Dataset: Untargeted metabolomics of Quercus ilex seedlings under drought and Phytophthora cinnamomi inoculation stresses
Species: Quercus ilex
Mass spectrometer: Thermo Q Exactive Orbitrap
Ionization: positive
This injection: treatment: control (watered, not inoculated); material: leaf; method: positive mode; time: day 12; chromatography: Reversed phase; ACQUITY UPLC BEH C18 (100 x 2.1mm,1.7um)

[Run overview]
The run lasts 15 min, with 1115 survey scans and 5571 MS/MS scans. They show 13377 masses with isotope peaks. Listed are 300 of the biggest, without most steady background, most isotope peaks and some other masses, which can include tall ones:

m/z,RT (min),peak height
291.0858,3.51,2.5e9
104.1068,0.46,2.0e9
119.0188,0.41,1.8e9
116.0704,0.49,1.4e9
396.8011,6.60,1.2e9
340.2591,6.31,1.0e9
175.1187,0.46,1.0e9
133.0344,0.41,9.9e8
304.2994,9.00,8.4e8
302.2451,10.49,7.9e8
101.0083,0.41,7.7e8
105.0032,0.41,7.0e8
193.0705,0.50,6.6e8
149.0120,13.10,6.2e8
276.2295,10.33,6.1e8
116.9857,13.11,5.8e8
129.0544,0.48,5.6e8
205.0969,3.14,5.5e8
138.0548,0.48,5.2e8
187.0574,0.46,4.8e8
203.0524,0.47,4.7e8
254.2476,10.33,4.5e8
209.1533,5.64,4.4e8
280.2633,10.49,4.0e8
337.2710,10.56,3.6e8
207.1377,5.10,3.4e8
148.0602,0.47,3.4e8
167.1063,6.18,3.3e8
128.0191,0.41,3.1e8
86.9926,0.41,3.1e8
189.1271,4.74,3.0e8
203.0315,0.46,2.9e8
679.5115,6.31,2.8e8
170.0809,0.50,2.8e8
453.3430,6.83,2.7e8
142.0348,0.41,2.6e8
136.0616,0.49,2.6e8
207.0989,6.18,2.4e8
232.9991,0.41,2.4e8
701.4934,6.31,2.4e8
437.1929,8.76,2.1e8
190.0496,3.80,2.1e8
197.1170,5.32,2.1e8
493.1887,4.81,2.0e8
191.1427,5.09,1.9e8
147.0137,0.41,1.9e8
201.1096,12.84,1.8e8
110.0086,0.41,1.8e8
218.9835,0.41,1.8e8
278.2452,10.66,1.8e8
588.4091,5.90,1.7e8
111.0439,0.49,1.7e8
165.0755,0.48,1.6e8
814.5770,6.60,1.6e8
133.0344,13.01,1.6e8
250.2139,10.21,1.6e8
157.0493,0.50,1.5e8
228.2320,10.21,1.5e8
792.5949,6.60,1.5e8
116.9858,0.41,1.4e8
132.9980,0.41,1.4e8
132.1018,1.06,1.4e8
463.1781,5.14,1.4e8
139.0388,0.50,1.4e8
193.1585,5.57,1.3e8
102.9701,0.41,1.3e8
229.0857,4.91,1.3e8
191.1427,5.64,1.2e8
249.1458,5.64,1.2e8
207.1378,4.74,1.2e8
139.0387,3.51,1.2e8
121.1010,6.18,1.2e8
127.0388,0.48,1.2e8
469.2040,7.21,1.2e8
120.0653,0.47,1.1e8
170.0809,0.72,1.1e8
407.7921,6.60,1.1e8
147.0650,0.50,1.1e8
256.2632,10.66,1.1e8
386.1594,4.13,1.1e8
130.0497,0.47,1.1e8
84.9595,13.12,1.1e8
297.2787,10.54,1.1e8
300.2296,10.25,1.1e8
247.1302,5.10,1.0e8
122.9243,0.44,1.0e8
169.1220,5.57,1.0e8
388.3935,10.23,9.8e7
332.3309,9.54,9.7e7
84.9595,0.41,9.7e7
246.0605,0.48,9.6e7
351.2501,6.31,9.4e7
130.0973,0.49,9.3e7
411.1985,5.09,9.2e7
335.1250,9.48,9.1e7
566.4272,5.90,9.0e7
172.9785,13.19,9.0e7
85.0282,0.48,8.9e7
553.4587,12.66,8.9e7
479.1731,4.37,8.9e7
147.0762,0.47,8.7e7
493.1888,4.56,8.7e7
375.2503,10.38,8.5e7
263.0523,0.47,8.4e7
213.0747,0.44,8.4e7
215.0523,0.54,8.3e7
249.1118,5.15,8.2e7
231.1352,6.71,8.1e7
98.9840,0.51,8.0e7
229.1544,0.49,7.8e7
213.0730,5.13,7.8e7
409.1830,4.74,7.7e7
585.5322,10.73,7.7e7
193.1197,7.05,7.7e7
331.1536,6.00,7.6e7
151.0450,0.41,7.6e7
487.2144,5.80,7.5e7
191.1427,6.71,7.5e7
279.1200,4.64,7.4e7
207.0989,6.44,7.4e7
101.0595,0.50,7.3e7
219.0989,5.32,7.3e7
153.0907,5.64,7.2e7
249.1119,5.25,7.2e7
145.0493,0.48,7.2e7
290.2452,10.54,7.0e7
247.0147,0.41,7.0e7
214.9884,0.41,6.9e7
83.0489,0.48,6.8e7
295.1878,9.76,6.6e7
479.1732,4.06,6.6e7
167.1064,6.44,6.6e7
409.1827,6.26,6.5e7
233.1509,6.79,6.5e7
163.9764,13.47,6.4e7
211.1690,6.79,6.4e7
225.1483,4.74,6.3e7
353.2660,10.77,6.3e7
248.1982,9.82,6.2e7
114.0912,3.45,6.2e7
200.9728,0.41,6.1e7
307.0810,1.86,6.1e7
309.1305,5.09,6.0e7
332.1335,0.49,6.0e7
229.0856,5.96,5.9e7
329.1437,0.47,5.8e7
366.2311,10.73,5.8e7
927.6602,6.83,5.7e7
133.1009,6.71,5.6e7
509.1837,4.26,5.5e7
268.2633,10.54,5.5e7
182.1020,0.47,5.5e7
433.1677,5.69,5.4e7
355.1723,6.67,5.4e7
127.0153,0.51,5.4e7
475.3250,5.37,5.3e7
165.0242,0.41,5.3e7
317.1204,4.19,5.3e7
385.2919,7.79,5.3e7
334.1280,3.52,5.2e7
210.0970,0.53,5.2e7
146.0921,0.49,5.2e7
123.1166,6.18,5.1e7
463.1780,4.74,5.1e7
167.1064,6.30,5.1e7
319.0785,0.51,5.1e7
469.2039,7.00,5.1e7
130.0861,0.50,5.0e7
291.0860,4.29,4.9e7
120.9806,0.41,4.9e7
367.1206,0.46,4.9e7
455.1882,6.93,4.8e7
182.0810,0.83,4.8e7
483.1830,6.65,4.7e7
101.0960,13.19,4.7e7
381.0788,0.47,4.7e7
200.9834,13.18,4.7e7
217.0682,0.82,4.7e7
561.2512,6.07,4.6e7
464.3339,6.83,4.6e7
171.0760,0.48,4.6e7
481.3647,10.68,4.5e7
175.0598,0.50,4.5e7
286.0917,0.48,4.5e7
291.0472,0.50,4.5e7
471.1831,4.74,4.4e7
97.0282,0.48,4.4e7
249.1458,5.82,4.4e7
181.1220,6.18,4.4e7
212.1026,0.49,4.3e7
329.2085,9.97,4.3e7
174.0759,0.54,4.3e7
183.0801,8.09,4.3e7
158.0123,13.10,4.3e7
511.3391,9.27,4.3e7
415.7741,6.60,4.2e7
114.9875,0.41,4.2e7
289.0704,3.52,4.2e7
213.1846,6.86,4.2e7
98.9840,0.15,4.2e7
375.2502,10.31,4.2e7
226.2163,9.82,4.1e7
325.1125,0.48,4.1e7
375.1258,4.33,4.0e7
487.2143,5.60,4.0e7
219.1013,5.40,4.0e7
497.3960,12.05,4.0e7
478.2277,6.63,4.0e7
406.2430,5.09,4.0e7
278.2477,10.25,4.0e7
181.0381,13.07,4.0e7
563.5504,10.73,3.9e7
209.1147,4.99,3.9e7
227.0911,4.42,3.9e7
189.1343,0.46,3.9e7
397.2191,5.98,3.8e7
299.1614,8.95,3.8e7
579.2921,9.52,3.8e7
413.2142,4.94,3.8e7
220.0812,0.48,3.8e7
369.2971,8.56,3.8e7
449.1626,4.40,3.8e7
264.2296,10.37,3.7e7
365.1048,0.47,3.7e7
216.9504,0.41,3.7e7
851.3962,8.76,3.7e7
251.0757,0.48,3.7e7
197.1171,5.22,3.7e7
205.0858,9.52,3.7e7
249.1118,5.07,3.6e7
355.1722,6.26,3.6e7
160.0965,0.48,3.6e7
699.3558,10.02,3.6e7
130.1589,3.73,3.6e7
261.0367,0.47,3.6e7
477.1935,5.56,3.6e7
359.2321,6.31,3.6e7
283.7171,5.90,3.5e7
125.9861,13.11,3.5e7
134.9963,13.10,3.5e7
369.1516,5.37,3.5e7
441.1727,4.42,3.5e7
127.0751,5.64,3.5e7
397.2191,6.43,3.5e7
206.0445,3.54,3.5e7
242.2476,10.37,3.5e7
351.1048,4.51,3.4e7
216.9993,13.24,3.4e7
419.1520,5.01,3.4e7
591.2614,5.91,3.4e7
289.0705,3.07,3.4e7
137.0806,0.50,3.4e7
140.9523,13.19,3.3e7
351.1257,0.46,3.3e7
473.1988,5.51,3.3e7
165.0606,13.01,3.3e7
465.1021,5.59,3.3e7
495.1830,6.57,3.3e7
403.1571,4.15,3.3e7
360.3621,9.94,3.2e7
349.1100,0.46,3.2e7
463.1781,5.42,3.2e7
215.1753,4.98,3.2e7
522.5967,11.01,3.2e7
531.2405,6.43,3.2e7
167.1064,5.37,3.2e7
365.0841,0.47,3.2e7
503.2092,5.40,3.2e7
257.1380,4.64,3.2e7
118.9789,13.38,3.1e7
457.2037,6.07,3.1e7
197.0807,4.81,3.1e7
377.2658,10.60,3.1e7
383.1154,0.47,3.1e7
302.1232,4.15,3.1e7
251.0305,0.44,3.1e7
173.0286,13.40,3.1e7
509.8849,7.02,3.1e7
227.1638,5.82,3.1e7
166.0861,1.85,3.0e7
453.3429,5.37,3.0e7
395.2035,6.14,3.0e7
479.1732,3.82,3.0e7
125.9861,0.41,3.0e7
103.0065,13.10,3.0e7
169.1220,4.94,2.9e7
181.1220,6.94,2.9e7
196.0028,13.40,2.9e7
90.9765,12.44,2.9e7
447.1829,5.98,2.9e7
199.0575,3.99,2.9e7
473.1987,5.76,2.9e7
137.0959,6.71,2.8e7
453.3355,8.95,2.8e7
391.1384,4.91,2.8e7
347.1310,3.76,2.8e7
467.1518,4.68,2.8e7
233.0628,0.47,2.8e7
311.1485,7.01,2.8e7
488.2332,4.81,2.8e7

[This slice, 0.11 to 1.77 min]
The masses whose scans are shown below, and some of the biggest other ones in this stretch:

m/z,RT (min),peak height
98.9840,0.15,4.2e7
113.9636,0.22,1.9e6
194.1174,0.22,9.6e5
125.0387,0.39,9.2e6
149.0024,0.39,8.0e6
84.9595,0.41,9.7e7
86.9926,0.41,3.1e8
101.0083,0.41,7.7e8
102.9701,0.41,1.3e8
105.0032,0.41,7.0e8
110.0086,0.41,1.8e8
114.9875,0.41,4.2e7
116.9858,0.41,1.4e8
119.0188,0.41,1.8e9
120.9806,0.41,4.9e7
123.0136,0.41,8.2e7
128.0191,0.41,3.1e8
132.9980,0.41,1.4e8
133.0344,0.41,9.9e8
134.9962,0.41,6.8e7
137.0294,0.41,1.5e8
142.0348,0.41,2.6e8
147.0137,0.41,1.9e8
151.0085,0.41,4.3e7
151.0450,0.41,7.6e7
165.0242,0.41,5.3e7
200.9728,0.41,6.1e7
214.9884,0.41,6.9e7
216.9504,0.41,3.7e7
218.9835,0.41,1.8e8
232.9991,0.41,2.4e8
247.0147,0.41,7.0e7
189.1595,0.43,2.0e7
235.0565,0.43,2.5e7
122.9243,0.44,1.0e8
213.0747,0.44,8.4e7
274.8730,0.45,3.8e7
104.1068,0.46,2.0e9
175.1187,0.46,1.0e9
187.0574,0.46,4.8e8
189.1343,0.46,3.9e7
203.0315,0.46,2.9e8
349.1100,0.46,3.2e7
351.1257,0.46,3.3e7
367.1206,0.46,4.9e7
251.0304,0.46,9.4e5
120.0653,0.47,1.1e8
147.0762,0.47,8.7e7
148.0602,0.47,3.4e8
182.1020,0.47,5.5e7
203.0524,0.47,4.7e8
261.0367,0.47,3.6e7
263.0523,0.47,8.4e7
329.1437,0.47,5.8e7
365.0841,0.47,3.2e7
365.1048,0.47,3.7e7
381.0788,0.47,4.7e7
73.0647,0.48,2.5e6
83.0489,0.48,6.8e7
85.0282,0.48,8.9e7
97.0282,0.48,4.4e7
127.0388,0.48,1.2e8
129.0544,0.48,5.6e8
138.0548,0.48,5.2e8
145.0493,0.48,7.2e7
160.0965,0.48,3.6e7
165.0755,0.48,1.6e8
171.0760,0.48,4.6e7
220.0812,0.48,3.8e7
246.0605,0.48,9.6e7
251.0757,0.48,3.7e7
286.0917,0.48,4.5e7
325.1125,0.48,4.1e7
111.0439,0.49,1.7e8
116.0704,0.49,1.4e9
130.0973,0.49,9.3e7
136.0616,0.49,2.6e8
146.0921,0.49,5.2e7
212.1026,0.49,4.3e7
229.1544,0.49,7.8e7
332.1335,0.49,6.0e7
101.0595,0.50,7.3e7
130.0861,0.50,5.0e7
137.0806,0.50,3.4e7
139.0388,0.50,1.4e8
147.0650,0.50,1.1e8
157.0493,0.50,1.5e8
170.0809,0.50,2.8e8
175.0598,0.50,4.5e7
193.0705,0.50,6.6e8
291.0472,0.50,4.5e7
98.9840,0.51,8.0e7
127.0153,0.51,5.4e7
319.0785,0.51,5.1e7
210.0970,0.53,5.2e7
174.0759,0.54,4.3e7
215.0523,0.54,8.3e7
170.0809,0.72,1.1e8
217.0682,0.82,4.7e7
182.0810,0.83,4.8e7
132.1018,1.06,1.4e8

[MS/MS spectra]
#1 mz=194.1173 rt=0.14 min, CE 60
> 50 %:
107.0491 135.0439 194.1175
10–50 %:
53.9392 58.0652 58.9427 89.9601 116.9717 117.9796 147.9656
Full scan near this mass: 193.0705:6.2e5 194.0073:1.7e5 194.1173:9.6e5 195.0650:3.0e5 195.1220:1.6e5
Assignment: The ion is C11H16NO2+.
Peak formulas, by exact mass: 58.0652 = C3H8N+ | 107.0491 = C7H7O+ | 135.0439 = C8H7O2+ | 194.1175 = C11H16NO2+ (precursor)
Ranked candidates for C11H16NO2 [M]+: (4-carboxyphenyl)methyl-trimethylazanium, C[N+](C)(C)Cc1ccc(C(=O)O)cc1 (0.19) | none of these (0.81)

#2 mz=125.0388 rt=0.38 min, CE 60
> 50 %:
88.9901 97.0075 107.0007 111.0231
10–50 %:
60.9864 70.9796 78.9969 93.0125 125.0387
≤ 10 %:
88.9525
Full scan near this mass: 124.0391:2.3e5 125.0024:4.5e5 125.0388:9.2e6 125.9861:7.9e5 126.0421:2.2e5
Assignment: Likely aluminium adduct ion: AlC2H10O4+. This scan alone may not settle the call.

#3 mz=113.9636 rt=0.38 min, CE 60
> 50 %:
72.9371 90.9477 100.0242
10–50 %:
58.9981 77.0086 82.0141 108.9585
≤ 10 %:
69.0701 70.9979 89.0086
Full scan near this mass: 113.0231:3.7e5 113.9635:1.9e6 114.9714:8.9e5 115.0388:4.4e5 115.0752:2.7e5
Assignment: Likely iron adduct ion: FeC2H4NO+. This scan alone may not settle the call.

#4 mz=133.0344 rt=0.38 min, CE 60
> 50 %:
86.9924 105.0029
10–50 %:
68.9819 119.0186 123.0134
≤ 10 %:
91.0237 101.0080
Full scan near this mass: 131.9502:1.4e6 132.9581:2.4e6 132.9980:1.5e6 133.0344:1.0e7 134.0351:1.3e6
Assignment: Likely magnesium adduct ion: MgC3H9O4+.

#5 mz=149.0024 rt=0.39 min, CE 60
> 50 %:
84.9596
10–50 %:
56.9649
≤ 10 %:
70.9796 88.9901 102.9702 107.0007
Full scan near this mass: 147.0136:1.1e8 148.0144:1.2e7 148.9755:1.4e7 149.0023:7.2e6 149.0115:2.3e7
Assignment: Reads as inorganic or metal-containing ion. The spectrum may be mixed.

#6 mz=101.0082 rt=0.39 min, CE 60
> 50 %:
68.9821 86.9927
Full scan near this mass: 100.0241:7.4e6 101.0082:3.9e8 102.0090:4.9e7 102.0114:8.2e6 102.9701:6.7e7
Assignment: Likely magnesium adduct ion: MgC2H5O3+. This scan alone may not settle the call.

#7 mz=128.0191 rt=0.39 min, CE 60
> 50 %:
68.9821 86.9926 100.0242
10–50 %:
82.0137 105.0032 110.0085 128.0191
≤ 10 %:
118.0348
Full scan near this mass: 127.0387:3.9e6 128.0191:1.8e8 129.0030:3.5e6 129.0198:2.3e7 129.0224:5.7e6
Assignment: Likely magnesium adduct ion: MgC3H6NO3+.

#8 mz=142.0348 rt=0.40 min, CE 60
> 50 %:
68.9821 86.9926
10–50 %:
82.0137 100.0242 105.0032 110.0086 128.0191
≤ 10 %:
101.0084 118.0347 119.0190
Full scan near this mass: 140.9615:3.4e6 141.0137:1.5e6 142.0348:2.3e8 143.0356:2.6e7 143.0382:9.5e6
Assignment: Neutral losses: CH4O to 110.0086, C2H2O to 100.0242, C2H4O2 to 82.0137.

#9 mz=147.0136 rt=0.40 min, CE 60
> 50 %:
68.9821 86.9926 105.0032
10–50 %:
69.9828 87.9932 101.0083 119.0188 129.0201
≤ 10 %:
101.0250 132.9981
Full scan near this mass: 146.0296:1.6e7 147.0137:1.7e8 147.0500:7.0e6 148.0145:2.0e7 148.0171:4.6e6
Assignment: Neutral losses: CO to 119.0188, C2H2O to 105.0032, CH2O2 to 101.0083, C2H4O2 to 86.9926.

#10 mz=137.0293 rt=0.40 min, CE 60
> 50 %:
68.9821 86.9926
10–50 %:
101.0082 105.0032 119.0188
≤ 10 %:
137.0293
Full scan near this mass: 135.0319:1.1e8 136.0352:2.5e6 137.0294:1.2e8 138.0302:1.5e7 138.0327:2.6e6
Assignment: Likely magnesium adduct ion: MgC2H9O5+.

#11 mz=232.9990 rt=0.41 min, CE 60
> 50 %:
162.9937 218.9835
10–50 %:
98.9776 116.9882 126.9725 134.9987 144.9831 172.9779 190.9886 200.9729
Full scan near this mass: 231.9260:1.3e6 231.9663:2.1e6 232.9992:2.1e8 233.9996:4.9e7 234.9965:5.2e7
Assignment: Neutral losses: CH4O to 200.9729, C2H2O to 190.9886, C2H4O2 to 172.9779.

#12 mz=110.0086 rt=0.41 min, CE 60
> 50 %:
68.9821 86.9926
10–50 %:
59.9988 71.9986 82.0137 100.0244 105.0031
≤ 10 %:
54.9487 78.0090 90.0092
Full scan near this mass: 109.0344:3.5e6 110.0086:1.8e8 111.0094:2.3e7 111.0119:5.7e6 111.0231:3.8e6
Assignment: Likely magnesium adduct ion: MgC3H4NO2+.

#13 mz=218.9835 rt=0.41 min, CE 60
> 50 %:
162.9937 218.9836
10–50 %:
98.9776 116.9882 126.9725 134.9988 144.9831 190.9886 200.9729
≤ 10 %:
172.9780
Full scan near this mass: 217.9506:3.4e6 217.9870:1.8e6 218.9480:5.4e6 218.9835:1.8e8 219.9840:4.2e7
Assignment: Neutral losses: H2O to 200.9729, CO to 190.9886, CH2O2 to 172.9780, C2H2O3 to 144.9831.

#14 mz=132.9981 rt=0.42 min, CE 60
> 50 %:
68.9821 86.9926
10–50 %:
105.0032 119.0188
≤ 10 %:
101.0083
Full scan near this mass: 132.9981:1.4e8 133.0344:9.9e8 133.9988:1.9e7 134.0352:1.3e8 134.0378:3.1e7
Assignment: Likely magnesium adduct ion: MgC2H5O5+. The spectrum may be mixed.

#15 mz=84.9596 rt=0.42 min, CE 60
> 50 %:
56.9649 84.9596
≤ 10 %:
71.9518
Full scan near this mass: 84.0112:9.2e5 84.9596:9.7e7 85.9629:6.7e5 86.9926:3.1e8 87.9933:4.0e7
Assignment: Reads as inorganic or metal-containing ion. This scan alone may not settle the call.

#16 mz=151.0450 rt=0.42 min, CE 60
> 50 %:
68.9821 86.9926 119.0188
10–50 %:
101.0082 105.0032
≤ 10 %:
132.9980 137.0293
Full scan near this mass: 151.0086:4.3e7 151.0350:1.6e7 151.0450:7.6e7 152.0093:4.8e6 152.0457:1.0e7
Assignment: Neutral losses: CH4O to 119.0188, C2H6O to 105.0032.

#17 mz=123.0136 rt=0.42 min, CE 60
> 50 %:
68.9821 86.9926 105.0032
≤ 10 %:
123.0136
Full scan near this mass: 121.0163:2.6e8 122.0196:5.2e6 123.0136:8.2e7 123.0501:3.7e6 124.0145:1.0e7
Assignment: Likely magnesium adduct ion: MgCH7O5+.

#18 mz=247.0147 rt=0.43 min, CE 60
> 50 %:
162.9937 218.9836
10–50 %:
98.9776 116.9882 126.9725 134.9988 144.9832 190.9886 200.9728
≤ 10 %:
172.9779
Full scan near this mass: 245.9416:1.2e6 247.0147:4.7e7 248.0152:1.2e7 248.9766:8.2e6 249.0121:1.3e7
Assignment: Neutral losses: C2H4 to 218.9836, C2H6O to 200.9728.

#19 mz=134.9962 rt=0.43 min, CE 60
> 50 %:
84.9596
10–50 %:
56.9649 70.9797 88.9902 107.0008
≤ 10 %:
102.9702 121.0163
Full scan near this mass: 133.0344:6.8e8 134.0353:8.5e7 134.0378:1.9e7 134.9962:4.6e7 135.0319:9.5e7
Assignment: Reads as inorganic or metal-containing ion. The spectrum may be mixed.

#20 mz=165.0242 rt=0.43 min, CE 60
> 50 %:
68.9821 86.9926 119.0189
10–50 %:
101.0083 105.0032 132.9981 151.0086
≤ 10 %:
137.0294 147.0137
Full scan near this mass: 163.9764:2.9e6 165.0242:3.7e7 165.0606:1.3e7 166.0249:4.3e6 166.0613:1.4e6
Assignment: Likely magnesium adduct ion: MgC3H9O6+.

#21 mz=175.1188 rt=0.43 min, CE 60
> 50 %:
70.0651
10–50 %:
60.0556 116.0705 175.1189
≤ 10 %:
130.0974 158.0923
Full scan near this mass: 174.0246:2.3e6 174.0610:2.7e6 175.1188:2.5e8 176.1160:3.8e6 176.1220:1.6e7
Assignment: Arginine, C6H14N4O2, [M+H]+, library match (level 2). SMILES N=C(N)NCCCC(N)C(=O)O A positional isomer or stereoisomer could give the same spectrum. Belongs to Carboxylic acids and derivatives.
Peak formulas, by exact mass: 70.0651 = C4H8N+ | 116.0705 = C5H10NO2+ | 130.0974 = C5H12N3O+ | 158.0923 = C6H12N3O2+ | 175.1189 = C6H15N4O2+ (precursor)

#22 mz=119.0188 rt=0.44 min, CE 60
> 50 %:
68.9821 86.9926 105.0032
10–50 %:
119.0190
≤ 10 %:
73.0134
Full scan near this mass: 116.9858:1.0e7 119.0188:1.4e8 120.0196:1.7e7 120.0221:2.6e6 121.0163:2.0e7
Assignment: Likely magnesium adduct ion: MgC2H7O4+.

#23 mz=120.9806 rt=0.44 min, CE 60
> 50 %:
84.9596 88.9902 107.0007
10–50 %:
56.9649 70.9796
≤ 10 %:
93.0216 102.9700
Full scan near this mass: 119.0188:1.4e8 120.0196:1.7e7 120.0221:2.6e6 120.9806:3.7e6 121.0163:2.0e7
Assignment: Neutral losses: 2 H2O to 84.9596. The spectrum may be mixed.

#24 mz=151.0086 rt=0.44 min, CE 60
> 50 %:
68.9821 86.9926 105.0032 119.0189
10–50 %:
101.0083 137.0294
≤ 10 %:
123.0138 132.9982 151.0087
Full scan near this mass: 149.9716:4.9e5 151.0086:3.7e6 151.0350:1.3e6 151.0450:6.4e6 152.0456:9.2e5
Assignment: Likely magnesium adduct ion: MgC2H7O6+. The spectrum may be mixed.

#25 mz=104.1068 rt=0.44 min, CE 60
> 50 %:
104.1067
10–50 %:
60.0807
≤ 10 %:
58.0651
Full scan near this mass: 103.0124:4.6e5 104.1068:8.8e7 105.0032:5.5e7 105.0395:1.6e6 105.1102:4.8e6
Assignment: [M]+ of C5H14NO; a weak lead is Choline, C[N+](C)(C)CCO or something close to it. Likely class: Organonitrogen compounds.
Peak formulas, by exact mass: 58.0651 = C3H8N+ | 60.0807 = C3H10N+ | 104.1067 = C5H14NO+ (precursor)
Ranked candidates for C5H14NO [M]+: Choline, C[N+](C)(C)CCO (0.47) | none of these (0.53)

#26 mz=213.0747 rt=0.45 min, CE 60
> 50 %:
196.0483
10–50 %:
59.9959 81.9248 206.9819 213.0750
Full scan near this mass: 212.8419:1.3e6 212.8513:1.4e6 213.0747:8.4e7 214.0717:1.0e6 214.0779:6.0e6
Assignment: Appears at about the same time as scan 21, and the two masses fit one molecule, C6H14N4O2, as [M+H]+ there and [M+K]+ here. Tentatively Arginine, NC(N)=NCCCC(N)C(=O)O (C6H14N4O2, [M+K]+). Likely class: Carboxylic acids and derivatives. Another ion of the same compound would help confirm this.
Peak formulas, by exact mass: 196.0483 = C6H11KN3O2+ | 213.0750 = C6H14KN4O2+ (precursor)

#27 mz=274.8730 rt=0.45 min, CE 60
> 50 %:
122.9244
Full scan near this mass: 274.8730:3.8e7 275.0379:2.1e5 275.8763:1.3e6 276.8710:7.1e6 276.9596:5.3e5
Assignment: Reads as inorganic or metal-containing ion.

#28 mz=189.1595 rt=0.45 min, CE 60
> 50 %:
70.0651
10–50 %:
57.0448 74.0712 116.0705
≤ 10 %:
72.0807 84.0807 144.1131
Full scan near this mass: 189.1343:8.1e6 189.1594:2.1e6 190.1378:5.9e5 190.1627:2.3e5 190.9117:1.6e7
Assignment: The ion is C9H21N2O2+. Likely class: Carboxylic acids and derivatives.
Peak formulas, by exact mass: 57.0448 = C2H5N2+ | 70.0651 = C4H8N+ | 72.0807 = C4H10N+ | 84.0807 = C5H10N+ | 116.0705 = C5H10NO2+

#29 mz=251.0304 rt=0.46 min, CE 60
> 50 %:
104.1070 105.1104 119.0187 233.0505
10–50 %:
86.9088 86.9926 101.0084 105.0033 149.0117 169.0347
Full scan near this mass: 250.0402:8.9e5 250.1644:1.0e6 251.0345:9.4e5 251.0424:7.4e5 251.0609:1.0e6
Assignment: Unknown.

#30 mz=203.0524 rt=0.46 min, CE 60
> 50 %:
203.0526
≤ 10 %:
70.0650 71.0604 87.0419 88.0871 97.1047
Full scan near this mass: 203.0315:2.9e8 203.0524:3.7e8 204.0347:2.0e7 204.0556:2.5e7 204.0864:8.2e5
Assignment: Low-mass fragments fit 71.0604 C3H7N2+.

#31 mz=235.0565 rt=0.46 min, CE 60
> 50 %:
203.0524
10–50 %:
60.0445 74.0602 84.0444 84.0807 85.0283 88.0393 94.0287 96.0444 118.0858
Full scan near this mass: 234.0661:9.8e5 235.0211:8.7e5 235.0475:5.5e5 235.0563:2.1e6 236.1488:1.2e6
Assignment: Low-mass fragments fit 88.0393 C3H6NO2+, 85.0283 C4H5O2+, 74.0602 C3H8NO+, 60.0445 C2H6NO+. The spectrum may be mixed.

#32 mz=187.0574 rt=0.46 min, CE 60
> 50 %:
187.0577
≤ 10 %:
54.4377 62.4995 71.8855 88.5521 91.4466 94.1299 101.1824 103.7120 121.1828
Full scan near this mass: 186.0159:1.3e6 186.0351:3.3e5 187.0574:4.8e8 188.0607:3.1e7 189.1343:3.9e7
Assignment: The ion is C6H12NaO5+. Another ion of the same compound would help confirm this.

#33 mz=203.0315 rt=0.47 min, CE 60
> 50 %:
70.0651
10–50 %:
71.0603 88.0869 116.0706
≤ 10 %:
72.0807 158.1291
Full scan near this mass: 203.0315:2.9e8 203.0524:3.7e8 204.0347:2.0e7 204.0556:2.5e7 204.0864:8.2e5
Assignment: Comes out with scan 32, and the two masses fit one molecule, C6H12O5, as [M+Na]+ there and [M+K]+ here. From this scan alone: Low-mass fragments fit 71.0603 C3H7N2+, 70.0651 C4H8N+. The spectrum may be mixed.

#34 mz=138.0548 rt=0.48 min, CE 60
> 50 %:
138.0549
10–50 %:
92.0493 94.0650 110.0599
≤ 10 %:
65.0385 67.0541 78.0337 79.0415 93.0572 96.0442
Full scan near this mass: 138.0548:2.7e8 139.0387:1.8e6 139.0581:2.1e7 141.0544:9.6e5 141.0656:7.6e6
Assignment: The ion is C7H8NO2+. Likely class: Pyridines and derivatives.
Peak formulas, by exact mass: 65.0385 = C5H5+ | 67.0541 = C5H7+ | 78.0337 = C5H4N+ | 92.0493 = C6H6N+ | 93.0572 = C6H7N+• | 94.0650 = C6H8N+ | 96.0442 = C5H6NO+ | 110.0599 = C6H8NO+ | 138.0549 = C7H8NO2+ (precursor)

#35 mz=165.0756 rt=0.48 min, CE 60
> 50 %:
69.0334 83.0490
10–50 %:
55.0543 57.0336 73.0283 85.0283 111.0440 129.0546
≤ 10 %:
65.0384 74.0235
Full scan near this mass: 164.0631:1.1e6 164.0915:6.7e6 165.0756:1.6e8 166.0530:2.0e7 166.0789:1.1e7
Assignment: Appears at about the same time as scan 32, and the two masses fit one molecule, C6H12O5, as [M+Na]+ there and [M+H]+ here. The ion is then C6H13O5+.
Peak formulas, by exact mass: 55.0543 = C4H7+ | 57.0336 = C3H5O+ | 65.0384 = C5H5+ | 69.0334 = C4H5O+ | 73.0283 = C3H5O2+ | 83.0490 = C5H7O+ | 85.0283 = C4H5O2+ | 111.0440 = C6H7O2+ | 129.0546 = C6H9O3+

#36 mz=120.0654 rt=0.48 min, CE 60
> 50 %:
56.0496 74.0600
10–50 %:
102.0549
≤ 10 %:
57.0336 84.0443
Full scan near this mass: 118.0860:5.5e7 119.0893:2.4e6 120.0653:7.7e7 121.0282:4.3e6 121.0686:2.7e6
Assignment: Likely formula C4H9NO3 ([M+H]+, ion C4H10NO3+). Likely class: Carboxylic acids and derivatives.
Peak formulas, by exact mass: 56.0496 = C3H6N+ | 57.0336 = C3H5O+ | 74.0600 = C3H8NO+ | 84.0443 = C4H6NO+ | 102.0549 = C4H8NO2+
Ranked candidates for C4H9NO3 [M+H]+: threonine, CC(O)C(N)C(=O)O (0.16) | none of these (0.84)

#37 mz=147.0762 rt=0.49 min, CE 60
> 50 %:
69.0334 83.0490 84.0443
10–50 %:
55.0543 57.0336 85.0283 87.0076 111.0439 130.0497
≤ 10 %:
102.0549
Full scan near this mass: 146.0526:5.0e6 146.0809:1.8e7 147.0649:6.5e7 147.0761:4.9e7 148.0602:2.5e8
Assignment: [M+H]+ of C5H10N2O3; a weak lead is Glutamine, NC(=O)CCC(N)C(=O)O or something close to it. The spectrum may be mixed.
Peak formulas, by exact mass: 55.0543 = C4H7+ | 57.0336 = C3H5O+ | 69.0334 = C4H5O+ | 84.0443 = C4H6NO+ | 85.0283 = C4H5O2+ | 87.0076 = C3H3O3+ | 102.0549 = C4H8NO2+ | 130.0497 = C5H8NO3+
Ranked candidates for C5H10N2O3 [M+H]+: Glutamine, NC(=O)CCC(N)C(=O)O (0.44) | none of these (0.56)

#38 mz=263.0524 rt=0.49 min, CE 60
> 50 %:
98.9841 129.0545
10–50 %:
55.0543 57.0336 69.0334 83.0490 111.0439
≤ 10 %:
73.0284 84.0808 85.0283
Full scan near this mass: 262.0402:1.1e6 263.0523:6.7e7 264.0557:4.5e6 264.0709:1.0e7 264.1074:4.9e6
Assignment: [M+H]+ of C6H15O9P; a weak lead is Sorbitol-6-phosphate, O=P(O)(O)OCC(O)C(O)C(O)C(O)CO or something close to it.
Peak formulas, by exact mass: 55.0543 = C4H7+ | 57.0336 = C3H5O+ | 69.0334 = C4H5O+ | 73.0284 = C3H5O2+ | 83.0490 = C5H7O+ | 85.0283 = C4H5O2+ | 98.9841 = H4O4P+ | 111.0439 = C6H7O2+ | 129.0545 = C6H9O3+
Ranked candidates for C6H15O9P [M+H]+: Sorbitol-6-phosphate, O=P(O)(O)OCC(O)C(O)C(O)C(O)CO (0.45) | O=P(O)(O)OC(CO)C(O)C(O)C(O)CO (0.04) | none of these (0.51)

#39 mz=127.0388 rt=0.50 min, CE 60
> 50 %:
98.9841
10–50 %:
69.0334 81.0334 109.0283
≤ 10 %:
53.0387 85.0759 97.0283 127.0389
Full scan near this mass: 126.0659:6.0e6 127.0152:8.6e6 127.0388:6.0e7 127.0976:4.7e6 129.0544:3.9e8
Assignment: The ion is C6H7O3+. Some main peaks are unassigned, so the spectrum may be mixed.

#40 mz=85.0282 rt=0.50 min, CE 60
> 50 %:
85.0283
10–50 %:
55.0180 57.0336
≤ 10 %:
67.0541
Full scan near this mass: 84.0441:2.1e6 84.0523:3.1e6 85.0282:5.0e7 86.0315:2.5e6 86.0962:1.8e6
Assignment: The ion is C4H5O2+. May be an in-source fragment.
Peak formulas, by exact mass: 55.0180 = C3H3O+ | 57.0336 = C3H5O+ | 85.0283 = C4H5O2+ (precursor)

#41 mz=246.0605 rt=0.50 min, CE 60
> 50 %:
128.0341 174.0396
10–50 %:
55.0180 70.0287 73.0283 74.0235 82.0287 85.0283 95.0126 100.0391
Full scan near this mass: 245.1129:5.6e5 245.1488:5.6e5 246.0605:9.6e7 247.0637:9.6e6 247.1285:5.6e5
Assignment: The ion is C9H12NO7+. Likely class: Carboxylic acids and derivatives.
Peak formulas, by exact mass: 55.0180 = C3H3O+ | 70.0287 = C3H4NO+ | 73.0283 = C3H5O2+ | 74.0235 = C2H4NO2+ | 82.0287 = C4H4NO+ | 85.0283 = C4H5O2+ | 95.0126 = C5H3O2+ | 100.0391 = C4H6NO2+ | 128.0341 = C5H6NO3+ | 174.0396 = C6H8NO5+

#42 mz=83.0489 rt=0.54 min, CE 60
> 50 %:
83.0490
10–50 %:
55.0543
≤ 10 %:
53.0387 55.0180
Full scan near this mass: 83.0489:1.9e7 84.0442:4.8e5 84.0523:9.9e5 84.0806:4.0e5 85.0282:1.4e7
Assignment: Comes out with scan 38, which has this ion among its fragments, so it may be a piece formed before the scan. From this scan alone: The ion is C5H7O+.
Peak formulas, by exact mass: 53.0387 = C4H5+ | 55.0180 = C3H3O+ | 55.0543 = C4H7+ | 83.0490 = C5H7O+ (precursor)

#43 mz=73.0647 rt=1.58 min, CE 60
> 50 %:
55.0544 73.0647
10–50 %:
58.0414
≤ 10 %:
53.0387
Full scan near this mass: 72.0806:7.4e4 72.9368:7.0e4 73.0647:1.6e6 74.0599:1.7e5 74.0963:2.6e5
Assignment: Likely formula C4H8O ([M+H]+, ion C4H9O+). Likely class: Organooxygen compounds.
Peak formulas, by exact mass: 55.0544 = C4H7+ | 73.0647 = C4H9O+ (precursor)
Ranked candidates for C4H8O [M+H]+: Butanone, CCC(C)=O (0.30) | 2-methylpropanal, CC(C)C=O (0.11) | none of these (0.59)

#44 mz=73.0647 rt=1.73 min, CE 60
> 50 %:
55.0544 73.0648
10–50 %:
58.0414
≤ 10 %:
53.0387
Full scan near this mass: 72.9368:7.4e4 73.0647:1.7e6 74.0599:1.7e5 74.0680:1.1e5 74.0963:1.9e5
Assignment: Likely formula C4H8O ([M+H]+, ion C4H9O+). Likely class: Organooxygen compounds.
Peak formulas, by exact mass: 55.0544 = C4H7+ | 73.0648 = C4H9O+ (precursor)
Ranked candidates for C4H8O [M+H]+: Butanone, CCC(C)=O (0.30) | 2-methylpropanal, CC(C)C=O (0.11) | none of these (0.59)

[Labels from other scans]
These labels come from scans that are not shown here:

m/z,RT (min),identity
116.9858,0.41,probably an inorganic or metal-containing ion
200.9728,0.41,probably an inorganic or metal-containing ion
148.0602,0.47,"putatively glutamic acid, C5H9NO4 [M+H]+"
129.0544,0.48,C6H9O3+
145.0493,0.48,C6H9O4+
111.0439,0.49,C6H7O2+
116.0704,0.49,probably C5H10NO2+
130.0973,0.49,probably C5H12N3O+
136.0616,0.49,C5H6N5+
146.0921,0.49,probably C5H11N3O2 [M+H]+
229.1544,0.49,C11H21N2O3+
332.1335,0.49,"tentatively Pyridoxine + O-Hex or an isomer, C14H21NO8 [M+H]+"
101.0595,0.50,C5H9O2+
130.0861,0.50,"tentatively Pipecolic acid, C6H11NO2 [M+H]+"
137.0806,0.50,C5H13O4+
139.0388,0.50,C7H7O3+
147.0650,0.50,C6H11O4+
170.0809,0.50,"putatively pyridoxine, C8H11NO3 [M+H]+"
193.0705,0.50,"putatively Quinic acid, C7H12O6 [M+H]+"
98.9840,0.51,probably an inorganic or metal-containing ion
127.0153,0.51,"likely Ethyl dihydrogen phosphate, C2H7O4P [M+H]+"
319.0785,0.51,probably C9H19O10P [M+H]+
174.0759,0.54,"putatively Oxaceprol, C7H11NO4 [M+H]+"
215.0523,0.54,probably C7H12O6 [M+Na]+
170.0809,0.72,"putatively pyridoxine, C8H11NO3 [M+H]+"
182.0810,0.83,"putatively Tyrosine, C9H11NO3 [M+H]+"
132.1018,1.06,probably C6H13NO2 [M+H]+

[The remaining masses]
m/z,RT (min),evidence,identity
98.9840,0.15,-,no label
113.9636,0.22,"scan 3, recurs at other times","probably an iron adduct ion (perhaps background, or a peak's tail)"
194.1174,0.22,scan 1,C11H16NO2+
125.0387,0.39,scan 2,probably an aluminium adduct ion
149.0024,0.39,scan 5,probably an inorganic or metal-containing ion
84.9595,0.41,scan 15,probably an inorganic or metal-containing ion
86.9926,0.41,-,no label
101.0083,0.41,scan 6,probably a magnesium adduct ion
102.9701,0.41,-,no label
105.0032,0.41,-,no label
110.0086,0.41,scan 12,probably a magnesium adduct ion
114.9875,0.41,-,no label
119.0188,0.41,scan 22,probably a magnesium adduct ion
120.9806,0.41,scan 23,no label
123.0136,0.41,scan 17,probably a magnesium adduct ion
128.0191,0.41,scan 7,probably a magnesium adduct ion
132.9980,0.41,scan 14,probably a magnesium adduct ion
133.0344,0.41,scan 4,probably a magnesium adduct ion
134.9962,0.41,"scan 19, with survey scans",probably an isotope peak of 132.9980
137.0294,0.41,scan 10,probably a magnesium adduct ion
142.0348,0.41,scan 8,no label
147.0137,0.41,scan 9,no label
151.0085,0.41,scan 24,probably a magnesium adduct ion
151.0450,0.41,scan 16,no label
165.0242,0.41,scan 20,probably a magnesium adduct ion
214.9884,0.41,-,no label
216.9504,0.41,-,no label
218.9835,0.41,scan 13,no label
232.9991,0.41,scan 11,no label
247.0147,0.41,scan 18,no label
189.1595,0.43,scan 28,C9H21N2O2+
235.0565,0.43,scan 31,no label
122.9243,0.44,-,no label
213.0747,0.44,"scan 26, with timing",probably [M+K]+ of the molecule that gives 175.1187 (putatively Arginine)
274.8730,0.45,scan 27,probably an inorganic or metal-containing ion
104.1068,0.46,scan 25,"tentatively Choline or an isomer, C5H14NO [M]+"
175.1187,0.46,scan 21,"putatively Arginine, C6H14N4O2 [M+H]+"
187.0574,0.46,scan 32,probably C6H12NaO5+
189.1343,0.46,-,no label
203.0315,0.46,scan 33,no label
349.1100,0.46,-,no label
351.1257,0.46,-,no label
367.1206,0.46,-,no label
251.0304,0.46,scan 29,no label
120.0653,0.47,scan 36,probably C4H9NO3 [M+H]+
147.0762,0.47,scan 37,"tentatively Glutamine or an isomer, C5H10N2O3 [M+H]+ (the spectrum may be mixed)"
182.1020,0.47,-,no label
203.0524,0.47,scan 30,no label
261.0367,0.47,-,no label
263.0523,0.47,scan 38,"tentatively Sorbitol-6-phosphate or an isomer, C6H15O9P [M+H]+"
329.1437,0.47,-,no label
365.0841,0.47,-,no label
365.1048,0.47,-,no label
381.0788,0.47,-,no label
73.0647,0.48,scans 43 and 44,probably C4H8O [M+H]+
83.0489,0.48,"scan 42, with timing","C5H7O+, probably an in-source fragment of the molecule that gives 263.0523 (tentatively Sorbitol-6-phosphate or an isomer)"
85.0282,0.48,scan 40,C4H5O2+
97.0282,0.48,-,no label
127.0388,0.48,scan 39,probably C6H7O3+ (the spectrum may be mixed)
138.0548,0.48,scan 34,C7H8NO2+
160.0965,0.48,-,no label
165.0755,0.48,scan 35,C6H13O5+
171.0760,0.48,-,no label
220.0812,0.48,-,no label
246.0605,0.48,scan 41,C9H12NO7+
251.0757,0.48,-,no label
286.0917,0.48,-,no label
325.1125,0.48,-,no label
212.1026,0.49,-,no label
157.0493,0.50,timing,probably [M+H-2H2O]+ of the molecule that gives 193.0705 (putatively Quinic acid)
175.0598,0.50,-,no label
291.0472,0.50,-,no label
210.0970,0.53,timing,probably [M+NH4]+ of the molecule that gives 193.0705 (putatively Quinic acid)
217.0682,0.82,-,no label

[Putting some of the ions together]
- At 0.46 min, 2 masses probably come from one molecule, putatively Arginine (C6H14N4O2): 175.1187 [M+H]+ and 213.0747 [M+K]+.
- At 0.47 min, 2 masses probably come from one molecule, tentatively Sorbitol-6-phosphate or an isomer (C6H15O9P): 263.0523 [M+H]+ and 83.0489 fragment.
- At 0.50 min, 3 masses probably come from one molecule, putatively Quinic acid (C7H12O6): 193.0705 [M+H]+, 210.0970 [M+NH4]+ and 157.0493 [M+H-2H2O]+.